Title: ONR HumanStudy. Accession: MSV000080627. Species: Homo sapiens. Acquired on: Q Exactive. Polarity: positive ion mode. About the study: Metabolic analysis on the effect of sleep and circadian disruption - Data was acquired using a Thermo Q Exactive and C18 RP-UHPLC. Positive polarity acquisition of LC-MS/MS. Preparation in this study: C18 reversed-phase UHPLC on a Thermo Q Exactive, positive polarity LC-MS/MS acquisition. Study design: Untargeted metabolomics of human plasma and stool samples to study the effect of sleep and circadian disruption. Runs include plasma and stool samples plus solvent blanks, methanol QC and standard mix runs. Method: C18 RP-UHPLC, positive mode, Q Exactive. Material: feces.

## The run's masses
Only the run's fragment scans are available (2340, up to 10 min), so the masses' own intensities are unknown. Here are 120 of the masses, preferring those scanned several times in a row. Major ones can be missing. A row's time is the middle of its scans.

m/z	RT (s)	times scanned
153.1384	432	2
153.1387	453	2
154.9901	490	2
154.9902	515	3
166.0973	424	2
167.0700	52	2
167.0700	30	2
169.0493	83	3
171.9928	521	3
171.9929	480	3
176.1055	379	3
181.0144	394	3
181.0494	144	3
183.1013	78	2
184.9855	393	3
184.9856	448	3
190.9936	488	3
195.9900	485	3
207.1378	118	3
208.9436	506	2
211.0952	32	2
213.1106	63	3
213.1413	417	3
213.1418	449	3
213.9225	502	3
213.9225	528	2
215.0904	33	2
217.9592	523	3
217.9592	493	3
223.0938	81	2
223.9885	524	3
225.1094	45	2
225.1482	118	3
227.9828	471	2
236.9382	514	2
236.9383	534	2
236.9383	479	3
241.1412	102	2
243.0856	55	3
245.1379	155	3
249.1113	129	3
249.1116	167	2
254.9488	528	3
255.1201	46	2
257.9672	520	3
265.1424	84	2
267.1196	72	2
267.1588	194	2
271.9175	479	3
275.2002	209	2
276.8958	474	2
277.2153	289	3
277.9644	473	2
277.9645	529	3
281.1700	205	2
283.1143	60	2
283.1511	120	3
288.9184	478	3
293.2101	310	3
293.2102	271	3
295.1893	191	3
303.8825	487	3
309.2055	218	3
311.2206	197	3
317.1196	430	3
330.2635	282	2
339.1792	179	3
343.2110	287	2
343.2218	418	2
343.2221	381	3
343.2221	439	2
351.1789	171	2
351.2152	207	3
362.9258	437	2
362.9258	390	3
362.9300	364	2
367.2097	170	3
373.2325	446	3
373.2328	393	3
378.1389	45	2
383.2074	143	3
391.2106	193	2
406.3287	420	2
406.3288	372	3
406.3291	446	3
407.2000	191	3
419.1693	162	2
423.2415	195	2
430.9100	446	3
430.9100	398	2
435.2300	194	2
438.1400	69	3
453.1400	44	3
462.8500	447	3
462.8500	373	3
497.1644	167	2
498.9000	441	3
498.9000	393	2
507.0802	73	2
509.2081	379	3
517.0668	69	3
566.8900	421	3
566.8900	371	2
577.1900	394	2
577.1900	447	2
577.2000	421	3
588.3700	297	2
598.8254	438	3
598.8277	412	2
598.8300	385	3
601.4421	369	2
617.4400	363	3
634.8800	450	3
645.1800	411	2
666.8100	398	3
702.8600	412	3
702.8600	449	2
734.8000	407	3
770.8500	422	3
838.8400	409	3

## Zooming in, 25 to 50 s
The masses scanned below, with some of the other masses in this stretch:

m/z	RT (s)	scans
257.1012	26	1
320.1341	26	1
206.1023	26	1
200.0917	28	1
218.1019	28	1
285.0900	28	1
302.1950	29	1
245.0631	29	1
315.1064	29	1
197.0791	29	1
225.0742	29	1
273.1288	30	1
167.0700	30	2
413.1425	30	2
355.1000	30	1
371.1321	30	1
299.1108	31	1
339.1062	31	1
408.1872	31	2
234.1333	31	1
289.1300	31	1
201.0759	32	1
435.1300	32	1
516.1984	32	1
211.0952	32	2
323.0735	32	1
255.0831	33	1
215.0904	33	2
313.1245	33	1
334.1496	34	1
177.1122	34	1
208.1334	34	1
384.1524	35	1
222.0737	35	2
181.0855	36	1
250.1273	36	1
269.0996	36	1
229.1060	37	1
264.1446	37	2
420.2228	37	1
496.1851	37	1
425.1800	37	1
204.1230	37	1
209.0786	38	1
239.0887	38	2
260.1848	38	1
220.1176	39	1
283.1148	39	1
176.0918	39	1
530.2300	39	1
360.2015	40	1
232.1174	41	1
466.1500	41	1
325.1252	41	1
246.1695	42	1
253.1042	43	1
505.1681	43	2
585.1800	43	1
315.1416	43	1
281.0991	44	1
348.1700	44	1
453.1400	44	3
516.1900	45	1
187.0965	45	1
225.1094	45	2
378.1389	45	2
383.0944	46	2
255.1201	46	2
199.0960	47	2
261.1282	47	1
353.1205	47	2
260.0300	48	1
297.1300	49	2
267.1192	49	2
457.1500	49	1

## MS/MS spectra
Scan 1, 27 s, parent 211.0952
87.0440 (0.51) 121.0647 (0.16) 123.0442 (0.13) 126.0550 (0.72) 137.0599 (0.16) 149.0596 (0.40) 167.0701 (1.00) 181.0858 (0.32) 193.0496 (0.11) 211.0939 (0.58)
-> Neutral losses: CH2O to 181.0858. Fragments with one fitting formula: 87.0440 C4H7O2+.

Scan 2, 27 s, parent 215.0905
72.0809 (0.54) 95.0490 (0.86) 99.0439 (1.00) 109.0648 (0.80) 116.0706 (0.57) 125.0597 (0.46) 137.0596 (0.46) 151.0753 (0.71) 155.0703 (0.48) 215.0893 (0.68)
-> Neutral losses: C2H4O2 to 155.0703, CH2O2 + H2O to 151.0753. Fragments with one fitting formula: 72.0809 C4H10N+.

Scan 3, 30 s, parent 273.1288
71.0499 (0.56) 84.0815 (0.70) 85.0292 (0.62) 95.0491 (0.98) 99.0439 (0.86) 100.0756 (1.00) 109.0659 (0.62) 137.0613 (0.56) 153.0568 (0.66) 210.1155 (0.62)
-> Fragments with one fitting formula: 109.0659 C7H9O+, 85.0292 C4H5O2+, 84.0815 C5H10N+. Often a marker: 84.0815 (lysine or pipecolate immonium); isomers are possible.

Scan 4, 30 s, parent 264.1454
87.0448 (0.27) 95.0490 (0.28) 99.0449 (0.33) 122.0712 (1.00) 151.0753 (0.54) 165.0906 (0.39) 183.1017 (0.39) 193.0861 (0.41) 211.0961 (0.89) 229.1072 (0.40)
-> Neutral losses: H2O + NH3 to 229.1072. Fragments with one fitting formula: 99.0449 C5H7O2+, 87.0448 C4H7O2+. Formula candidates: C11H22NO6+, score 0.10. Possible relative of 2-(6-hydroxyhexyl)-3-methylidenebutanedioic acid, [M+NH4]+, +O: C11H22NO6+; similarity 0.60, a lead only.

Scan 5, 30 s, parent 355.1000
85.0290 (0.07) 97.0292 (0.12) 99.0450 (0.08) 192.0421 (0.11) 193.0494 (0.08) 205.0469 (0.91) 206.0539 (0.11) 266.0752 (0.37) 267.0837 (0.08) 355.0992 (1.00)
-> Fragments with one fitting formula: 99.0450 C5H7O2+, 97.0292 C5H5O2+, 85.0290 C4H5O2+.

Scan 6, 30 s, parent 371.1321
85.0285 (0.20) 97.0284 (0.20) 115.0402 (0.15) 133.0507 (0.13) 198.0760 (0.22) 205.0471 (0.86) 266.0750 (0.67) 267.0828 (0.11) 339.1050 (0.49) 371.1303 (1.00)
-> Tentatively Porfiromycin, COC12C(COC(N)=O)C3=C(C(=O)C(C)=C(N)C3=O)N1CC1C2N1C or a related isomer (C16H20N4O5, [M+Na]+). This scan alone may not settle the call.
Assigned peaks: 85.0285 C4H5O2+; 97.0284 C5H5O2+; 115.0402 C5H7O3+; 198.0760 C9H12NO4+; 339.1050 C15H16N4NaO4+ (CH4O lost); 371.1303 C16H20N4NaO5+ (precursor)

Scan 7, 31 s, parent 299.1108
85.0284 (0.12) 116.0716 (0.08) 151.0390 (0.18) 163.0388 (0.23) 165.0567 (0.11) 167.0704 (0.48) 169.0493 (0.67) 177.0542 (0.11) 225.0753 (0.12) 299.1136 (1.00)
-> Reads as calcium adduct ion (CaC12H23N2O2S+).

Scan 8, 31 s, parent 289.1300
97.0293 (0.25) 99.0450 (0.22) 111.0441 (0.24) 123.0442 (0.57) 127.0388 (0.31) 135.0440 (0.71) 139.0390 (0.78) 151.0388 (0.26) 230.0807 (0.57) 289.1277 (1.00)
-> Ion formula C14H17N4O3+; adduct and structure open.
Assigned peaks: 97.0293 C5H5O2+; 99.0450 C5H7O2+; 111.0441 C6H7O2+; 123.0442 C7H7O2+; 127.0388 C6H7O3+; 135.0440 C8H7O2+; 139.0390 C7H7O3+; 151.0388 C8H7O3+; 230.0807 C13H12NO3+ (CH5N3 lost); 289.1277 C14H17N4O3+ (precursor)

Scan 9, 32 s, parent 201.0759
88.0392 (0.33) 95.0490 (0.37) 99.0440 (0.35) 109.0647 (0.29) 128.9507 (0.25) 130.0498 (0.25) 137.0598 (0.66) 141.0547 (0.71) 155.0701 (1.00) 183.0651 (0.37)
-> Ion formula C9H13O5+; adduct and structure open.
Assigned peaks: 95.0490 C6H7O+; 99.0440 C5H7O2+; 109.0647 C7H9O+ (C2H4O4 lost); 137.0598 C8H9O2+ (CH2O2 + H2O lost); 141.0547 C7H9O3+ (C2H4O2 lost); 155.0701 C8H11O3+ (CH2O2 lost); 183.0651 C9H11O4+ (H2O lost)

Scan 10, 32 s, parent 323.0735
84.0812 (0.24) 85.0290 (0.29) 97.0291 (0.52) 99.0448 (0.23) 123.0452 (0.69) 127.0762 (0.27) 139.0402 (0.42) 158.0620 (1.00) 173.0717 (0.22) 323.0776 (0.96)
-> Fragments with one fitting formula: 127.0762 C7H11O2+, 85.0290 C4H5O2+, 84.0812 C5H10N+. Often a marker: 84.0812 (lysine or pipecolate immonium); isomers are possible.

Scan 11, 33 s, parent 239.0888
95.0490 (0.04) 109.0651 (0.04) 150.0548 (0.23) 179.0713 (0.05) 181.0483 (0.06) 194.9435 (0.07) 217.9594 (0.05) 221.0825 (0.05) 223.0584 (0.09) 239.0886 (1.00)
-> C10H16NaO5+; most likely C10H16O5 as [M+Na]+. No structure assigned.

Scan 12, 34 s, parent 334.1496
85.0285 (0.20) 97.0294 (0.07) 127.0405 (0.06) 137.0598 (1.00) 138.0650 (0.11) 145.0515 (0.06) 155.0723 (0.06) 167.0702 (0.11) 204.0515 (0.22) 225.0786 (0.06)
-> Ion formula C14H24NO8+; adduct and structure open. Class: Organooxygen compounds.
Assigned peaks: 85.0285 C4H5O2+; 97.0294 C5H5O2+; 137.0598 C8H9O2+; 167.0702 C9H11O3+; 204.0515 C7H10NO6+

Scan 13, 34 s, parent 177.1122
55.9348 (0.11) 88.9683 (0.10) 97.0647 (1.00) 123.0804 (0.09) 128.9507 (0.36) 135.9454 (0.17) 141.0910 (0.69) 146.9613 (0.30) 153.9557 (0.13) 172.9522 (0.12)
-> C8H17O4+; most likely C8H16O4 as [M+H]+. No structure assigned.
Chance of each structure for C8H16O4 [M+H]+: CC(O)C1(O)CCC(O)OC1C (in silico) 0.18; 2,3-Dihydropyrenophorolic acid, CC(O)CCC(O)CCC(=O)O 0.04; other 0.78
Assigned peaks: 97.0647 C6H9O+; 141.0910 C8H13O2+ (2 H2O lost)

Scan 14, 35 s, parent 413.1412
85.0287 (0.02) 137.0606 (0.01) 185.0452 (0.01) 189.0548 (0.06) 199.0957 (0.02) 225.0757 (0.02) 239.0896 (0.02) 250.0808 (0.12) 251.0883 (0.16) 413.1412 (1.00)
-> Tentatively COc1cc(CC(O)CO)cc(OC)c1OC1OC(CO)C(O)C(O)C1O or a related isomer (C17H26O10, [M+Na]+).
Assigned peaks: 85.0287 C4H5O2+; 137.0606 C8H9O2+; 185.0452 C8H9O5+; 189.0548 C11H9O3+; 225.0757 C11H13O5+; 251.0883 C11H16NaO5+; 413.1412 C17H26NaO10+ (precursor)

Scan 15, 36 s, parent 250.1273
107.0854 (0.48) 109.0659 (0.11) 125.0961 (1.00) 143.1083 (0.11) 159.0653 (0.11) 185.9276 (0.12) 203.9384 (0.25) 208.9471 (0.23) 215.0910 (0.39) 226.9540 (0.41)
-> Ion formula C10H20NO6+; adduct and structure open. Another ion of the same compound would help confirm this.
Assigned peaks: 107.0854 C8H11+; 109.0659 C7H9O+; 159.0653 C7H11O4+ (C3H9NO2 lost); 215.0910 C10H15O5+ (H2O + NH3 lost)

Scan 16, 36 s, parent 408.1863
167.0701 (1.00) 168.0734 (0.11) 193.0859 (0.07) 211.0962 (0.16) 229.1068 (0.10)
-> Comes out with scan 14, and together they fit one molecule, C17H26O10, as [M+Na]+ there and [M+NH4]+ here. Tentatively COc1cc(CC(O)CO)cc(OC)c1OC1OC(CO)C(O)C(O)C1O or a related isomer (C17H26O10, [M+NH4]+).
Assigned peaks: 167.0701 C9H11O3+; 193.0859 C11H13O3+; 211.0962 C11H15O4+; 229.1068 C11H17O5+

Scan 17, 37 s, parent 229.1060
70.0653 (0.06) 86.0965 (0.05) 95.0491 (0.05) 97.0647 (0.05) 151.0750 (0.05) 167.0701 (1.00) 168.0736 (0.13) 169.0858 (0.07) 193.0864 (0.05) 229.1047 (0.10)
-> C11H17O5+; most likely C11H16O5 as [M+H]+. No structure assigned.
Assigned peaks: 95.0491 C6H7O+; 97.0647 C6H9O+; 151.0750 C9H11O2+ (C2H6O3 lost); 167.0701 C9H11O3+ (C2H6O2 lost); 169.0858 C9H13O3+ (C2H4O2 lost); 193.0864 C11H13O3+ (2 H2O lost); 229.1047 C11H17O5+ (precursor)

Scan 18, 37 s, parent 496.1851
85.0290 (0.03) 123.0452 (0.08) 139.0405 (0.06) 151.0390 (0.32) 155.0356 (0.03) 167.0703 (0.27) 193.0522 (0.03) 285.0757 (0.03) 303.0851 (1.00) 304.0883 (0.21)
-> Ion formula C23H30NO11+; adduct and structure open.
Assigned peaks: 123.0452 C7H7O2+; 151.0390 C8H7O3+; 167.0703 C9H11O3+; 303.0851 C16H15O6+

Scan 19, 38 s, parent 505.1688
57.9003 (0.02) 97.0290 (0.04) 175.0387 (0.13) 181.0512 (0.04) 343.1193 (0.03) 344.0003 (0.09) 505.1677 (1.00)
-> Best ion formula, uncertain: C23H30NaO11+. This scan alone may not settle the call.
Chance of each structure for C23H30O11 [M+Na]+: COc1cc(C(CO)C(O)c2ccc(OC3OC(CO)C(O)C(O)C3O)c(OC)c2)ccc1O 0.11; other 0.89
Assigned peaks: 97.0290 C5H5O2+; 175.0387 C10H7O3+; 343.1193 C19H19O6+; 505.1677 C23H30NaO11+ (precursor)

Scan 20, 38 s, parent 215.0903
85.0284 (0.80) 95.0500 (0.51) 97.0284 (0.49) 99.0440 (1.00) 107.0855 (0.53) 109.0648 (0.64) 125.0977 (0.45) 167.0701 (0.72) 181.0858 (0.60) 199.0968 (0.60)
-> Best ion formula, uncertain: C10H15O5+.
Assigned peaks: 85.0284 C4H5O2+; 95.0500 C6H7O+; 97.0284 C5H5O2+; 99.0440 C5H7O2+; 107.0855 C8H11+; 109.0648 C7H9O+; 167.0701 C9H11O3+ (CH4O2 lost)

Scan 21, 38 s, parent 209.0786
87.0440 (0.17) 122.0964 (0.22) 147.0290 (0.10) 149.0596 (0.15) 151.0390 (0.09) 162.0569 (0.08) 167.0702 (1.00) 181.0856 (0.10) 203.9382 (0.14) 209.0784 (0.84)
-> C9H14NaO4+; most likely C9H14O4 as [M+Na]+. No structure assigned. Another ion of the same compound would help confirm this.
Assigned peaks: 87.0440 C4H7O2+; 149.0596 C9H9O2+; 167.0702 C9H11O3+; 209.0784 C9H14NaO4+ (precursor)

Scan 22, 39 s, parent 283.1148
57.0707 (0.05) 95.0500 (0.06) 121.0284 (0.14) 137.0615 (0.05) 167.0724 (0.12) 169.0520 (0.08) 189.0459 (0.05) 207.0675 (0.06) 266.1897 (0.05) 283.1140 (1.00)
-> Fragments with one fitting formula: 95.0500 C6H7O+, 57.0707 C4H9+.

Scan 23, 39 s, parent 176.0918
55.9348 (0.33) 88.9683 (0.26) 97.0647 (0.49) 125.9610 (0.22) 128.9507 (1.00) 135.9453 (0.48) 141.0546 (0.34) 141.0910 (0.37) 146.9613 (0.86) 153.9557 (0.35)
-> C7H14NO4+; most likely C7H10O4 as [M+NH4]+. No structure assigned. Much of the strong signal is not assigned to this ion.

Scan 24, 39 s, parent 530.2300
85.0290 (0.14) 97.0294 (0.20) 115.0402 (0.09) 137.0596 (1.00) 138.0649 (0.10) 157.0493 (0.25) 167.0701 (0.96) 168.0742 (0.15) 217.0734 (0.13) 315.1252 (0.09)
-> Fragments with one fitting formula: 97.0294 C5H5O2+, 85.0290 C4H5O2+.

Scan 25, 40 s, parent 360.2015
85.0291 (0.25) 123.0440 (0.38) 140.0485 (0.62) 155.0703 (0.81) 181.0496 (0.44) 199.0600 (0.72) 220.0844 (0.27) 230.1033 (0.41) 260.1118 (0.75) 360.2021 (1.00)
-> Best ion formula, uncertain: C17H30NO7+. This scan alone may not settle the call.
Assigned peaks: 85.0291 C4H5O2+; 123.0440 C7H7O2+; 140.0485 C10H6N+; 155.0703 C8H11O3+; 181.0496 C9H9O4+; 199.0600 C9H11O5+; 230.1033 C10H16NO5+; 260.1118 C11H18NO6+; 360.2021 C17H30NO7+ (precursor)

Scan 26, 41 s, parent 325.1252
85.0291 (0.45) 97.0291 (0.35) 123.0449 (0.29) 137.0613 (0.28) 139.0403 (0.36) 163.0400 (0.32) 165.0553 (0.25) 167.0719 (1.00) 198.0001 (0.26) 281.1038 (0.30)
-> Fragments with one fitting formula: 123.0449 C7H7O2+, 85.0291 C4H5O2+.

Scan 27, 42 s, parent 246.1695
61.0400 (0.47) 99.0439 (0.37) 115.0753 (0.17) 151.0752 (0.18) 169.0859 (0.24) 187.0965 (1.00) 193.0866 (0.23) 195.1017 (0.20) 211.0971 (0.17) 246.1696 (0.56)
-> Best ion formula, uncertain: C12H24NO4+. This scan alone may not settle the call.
Assigned peaks: 99.0439 C5H7O2+; 115.0753 C6H11O2+; 151.0752 C9H11O2+; 169.0859 C9H13O3+; 187.0965 C9H15O4+ (C3H9N lost); 246.1696 C12H24NO4+ (precursor)

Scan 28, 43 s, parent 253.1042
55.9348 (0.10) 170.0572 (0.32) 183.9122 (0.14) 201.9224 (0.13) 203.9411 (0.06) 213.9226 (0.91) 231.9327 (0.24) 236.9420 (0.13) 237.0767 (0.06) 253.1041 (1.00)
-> Best ion formula, uncertain: C11H18NaO5+. This spectrum alone may not be enough to confirm it. Much of the strong signal is not assigned to this ion.

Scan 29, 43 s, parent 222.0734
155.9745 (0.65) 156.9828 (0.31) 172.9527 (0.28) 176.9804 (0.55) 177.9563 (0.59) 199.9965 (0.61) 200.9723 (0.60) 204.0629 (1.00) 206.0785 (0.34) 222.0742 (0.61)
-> Best ion formula, uncertain: C9H13NNaO4+. Much of the strong signal is not assigned to this ion.

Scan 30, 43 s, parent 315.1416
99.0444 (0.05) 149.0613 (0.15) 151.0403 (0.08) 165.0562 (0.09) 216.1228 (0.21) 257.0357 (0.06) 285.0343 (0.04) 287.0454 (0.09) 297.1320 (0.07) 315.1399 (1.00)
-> Neutral losses: H2O to 297.1320.

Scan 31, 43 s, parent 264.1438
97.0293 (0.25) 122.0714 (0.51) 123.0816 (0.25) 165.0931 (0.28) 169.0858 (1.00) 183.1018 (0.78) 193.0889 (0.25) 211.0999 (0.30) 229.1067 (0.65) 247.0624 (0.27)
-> C11H22NO6+; most likely C11H18O6 as [M+NH4]+. No structure assigned.
Assigned peaks: 97.0293 C5H5O2+; 169.0858 C9H13O3+; 183.1018 C10H15O3+; 229.1067 C11H17O5+ (H2O + NH3 lost)

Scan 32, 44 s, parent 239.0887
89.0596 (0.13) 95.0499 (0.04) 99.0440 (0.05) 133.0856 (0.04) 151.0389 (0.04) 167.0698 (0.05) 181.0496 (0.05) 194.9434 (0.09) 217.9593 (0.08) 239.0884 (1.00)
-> C10H16NaO5+; most likely C10H16O5 as [M+Na]+. No structure assigned. This scan alone may not settle the call.
Assigned peaks: 89.0596 C4H9O2+; 95.0499 C6H7O+; 99.0440 C5H7O2+; 133.0856 C6H13O3+; 151.0389 C8H7O3+; 167.0698 C9H11O3+; 239.0884 C10H16NaO5+ (precursor)

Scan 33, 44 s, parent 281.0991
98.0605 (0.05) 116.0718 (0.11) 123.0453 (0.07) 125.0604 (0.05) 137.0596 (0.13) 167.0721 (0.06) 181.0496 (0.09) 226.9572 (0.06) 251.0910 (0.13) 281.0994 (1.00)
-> Fragments with one fitting formula: 116.0718 C5H10NO2+.

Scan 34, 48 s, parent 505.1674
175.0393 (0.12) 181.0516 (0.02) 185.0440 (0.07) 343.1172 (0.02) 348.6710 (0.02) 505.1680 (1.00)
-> C23H30NaO11+; most likely C23H30O11 as [M+Na]+. No structure assigned. This scan alone may not settle the call.
Chance of each structure for C23H30O11 [M+Na]+: COc1cc(C(CO)C(O)c2ccc(OC3OC(CO)C(O)C(O)C3O)c(OC)c2)ccc1O 0.12; other 0.88
Assigned peaks: 175.0393 C10H7O3+; 185.0440 C8H9O5+; 505.1680 C23H30NaO11+ (precursor)

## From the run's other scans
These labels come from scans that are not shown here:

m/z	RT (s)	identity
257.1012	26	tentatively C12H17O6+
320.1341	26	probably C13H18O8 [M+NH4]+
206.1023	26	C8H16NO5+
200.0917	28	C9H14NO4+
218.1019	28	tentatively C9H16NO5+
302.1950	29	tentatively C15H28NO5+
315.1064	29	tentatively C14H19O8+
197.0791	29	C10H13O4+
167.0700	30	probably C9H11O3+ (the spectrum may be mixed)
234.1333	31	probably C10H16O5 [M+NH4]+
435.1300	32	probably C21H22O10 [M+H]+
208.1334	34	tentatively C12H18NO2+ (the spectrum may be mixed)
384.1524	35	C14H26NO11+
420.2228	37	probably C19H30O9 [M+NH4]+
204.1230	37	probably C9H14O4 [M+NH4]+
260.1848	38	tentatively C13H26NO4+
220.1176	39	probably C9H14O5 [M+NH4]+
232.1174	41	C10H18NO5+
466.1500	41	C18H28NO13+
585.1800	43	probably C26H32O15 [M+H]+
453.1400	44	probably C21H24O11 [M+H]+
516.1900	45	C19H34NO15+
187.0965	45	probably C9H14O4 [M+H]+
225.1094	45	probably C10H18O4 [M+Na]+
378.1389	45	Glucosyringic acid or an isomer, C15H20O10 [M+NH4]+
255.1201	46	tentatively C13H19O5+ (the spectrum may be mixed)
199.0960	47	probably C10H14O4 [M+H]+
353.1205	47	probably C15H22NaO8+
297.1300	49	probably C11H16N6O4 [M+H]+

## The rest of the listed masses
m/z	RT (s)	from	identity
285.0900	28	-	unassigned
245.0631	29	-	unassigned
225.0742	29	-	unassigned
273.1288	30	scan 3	unassigned
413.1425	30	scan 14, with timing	probably [M+Na]+ of the molecule that gives 408.1872 (tentatively COc1cc(CC(O)CO)cc(OC)c1OC1OC(CO)C(O)C(O)C1O or an isomer)
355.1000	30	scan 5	unassigned
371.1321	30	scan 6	tentatively Porfiromycin or an isomer, C16H20N4O5 [M+Na]+
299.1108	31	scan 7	probably a calcium adduct ion
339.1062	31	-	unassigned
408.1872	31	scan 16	tentatively COc1cc(CC(O)CO)cc(OC)c1OC1OC(CO)C(O)C(O)C1O or an isomer, C17H26O10 [M+NH4]+
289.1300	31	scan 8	C14H17N4O3+
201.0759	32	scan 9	C9H13O5+
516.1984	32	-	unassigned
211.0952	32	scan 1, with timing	probably [M+H-H2O]+ of the molecule that gives 229.1060 (C11H16O5)
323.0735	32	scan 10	unassigned
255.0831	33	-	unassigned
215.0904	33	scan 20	tentatively C10H15O5+
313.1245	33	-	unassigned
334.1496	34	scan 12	C14H24NO8+
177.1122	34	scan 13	probably C8H16O4 [M+H]+
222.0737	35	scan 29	tentatively C9H13NNaO4+ (the spectrum may be mixed)
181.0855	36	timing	probably [M+H-2H2O]+ of the molecule that gives 234.1333 (C10H16O5)
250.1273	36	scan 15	probably C10H20NO6+
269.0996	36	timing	probably [M+Na]+ of the molecule that gives 264.1446 (C11H18O6)
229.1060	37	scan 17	probably C11H16O5 [M+H]+
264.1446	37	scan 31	probably C11H18O6 [M+NH4]+
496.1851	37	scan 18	C23H30NO11+
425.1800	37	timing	probably [M+Na]+ of the molecule that gives 420.2228 (C19H30O9)
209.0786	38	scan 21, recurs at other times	probably C9H14O4 [M+Na]+ (perhaps background, or a peak's tail)
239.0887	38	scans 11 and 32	probably C10H16O5 [M+Na]+
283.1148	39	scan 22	unassigned
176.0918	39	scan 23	probably C7H10O4 [M+NH4]+ (the spectrum may be mixed)
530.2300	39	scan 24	unassigned
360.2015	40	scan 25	tentatively C17H30NO7+
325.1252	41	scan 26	unassigned
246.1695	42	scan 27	tentatively C12H24NO4+
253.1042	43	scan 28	tentatively C11H18NaO5+ (the spectrum may be mixed)
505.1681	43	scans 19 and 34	probably C23H30O11 [M+Na]+
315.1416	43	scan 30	unassigned
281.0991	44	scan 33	unassigned
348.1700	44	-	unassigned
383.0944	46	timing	probably [M+Na]+ of the molecule that gives 378.1389 (Glucosyringic acid or an isomer)
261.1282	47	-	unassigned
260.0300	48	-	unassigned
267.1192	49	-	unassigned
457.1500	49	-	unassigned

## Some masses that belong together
- At 31 s, 2 masses probably come from one molecule, tentatively COc1cc(CC(O)CO)cc(OC)c1OC1OC(CO)C(O)C(O)C1O or an isomer (C17H26O10): 408.1872 [M+NH4]+ and 413.1425 [M+Na]+.
- At 31 s, 2 masses probably come from one molecule, C10H16O5: 234.1333 [M+NH4]+ and 181.0855 [M+H-2H2O]+.
- At 37 s, 2 masses probably come from one molecule, C11H16O5: 229.1060 [M+H]+ and 211.0952 [M+H-H2O]+.
- At 37 s, 2 masses probably come from one molecule, C11H18O6: 264.1446 [M+NH4]+ and 269.0996 [M+Na]+.
- At 37 s, 2 masses probably come from one molecule, C19H30O9: 420.2228 [M+NH4]+ and 425.1800 [M+Na]+.
- At 45 s, 2 masses probably come from one molecule, Glucosyringic acid or an isomer (C15H20O10): 378.1389 [M+NH4]+ and 383.0944 [M+Na]+.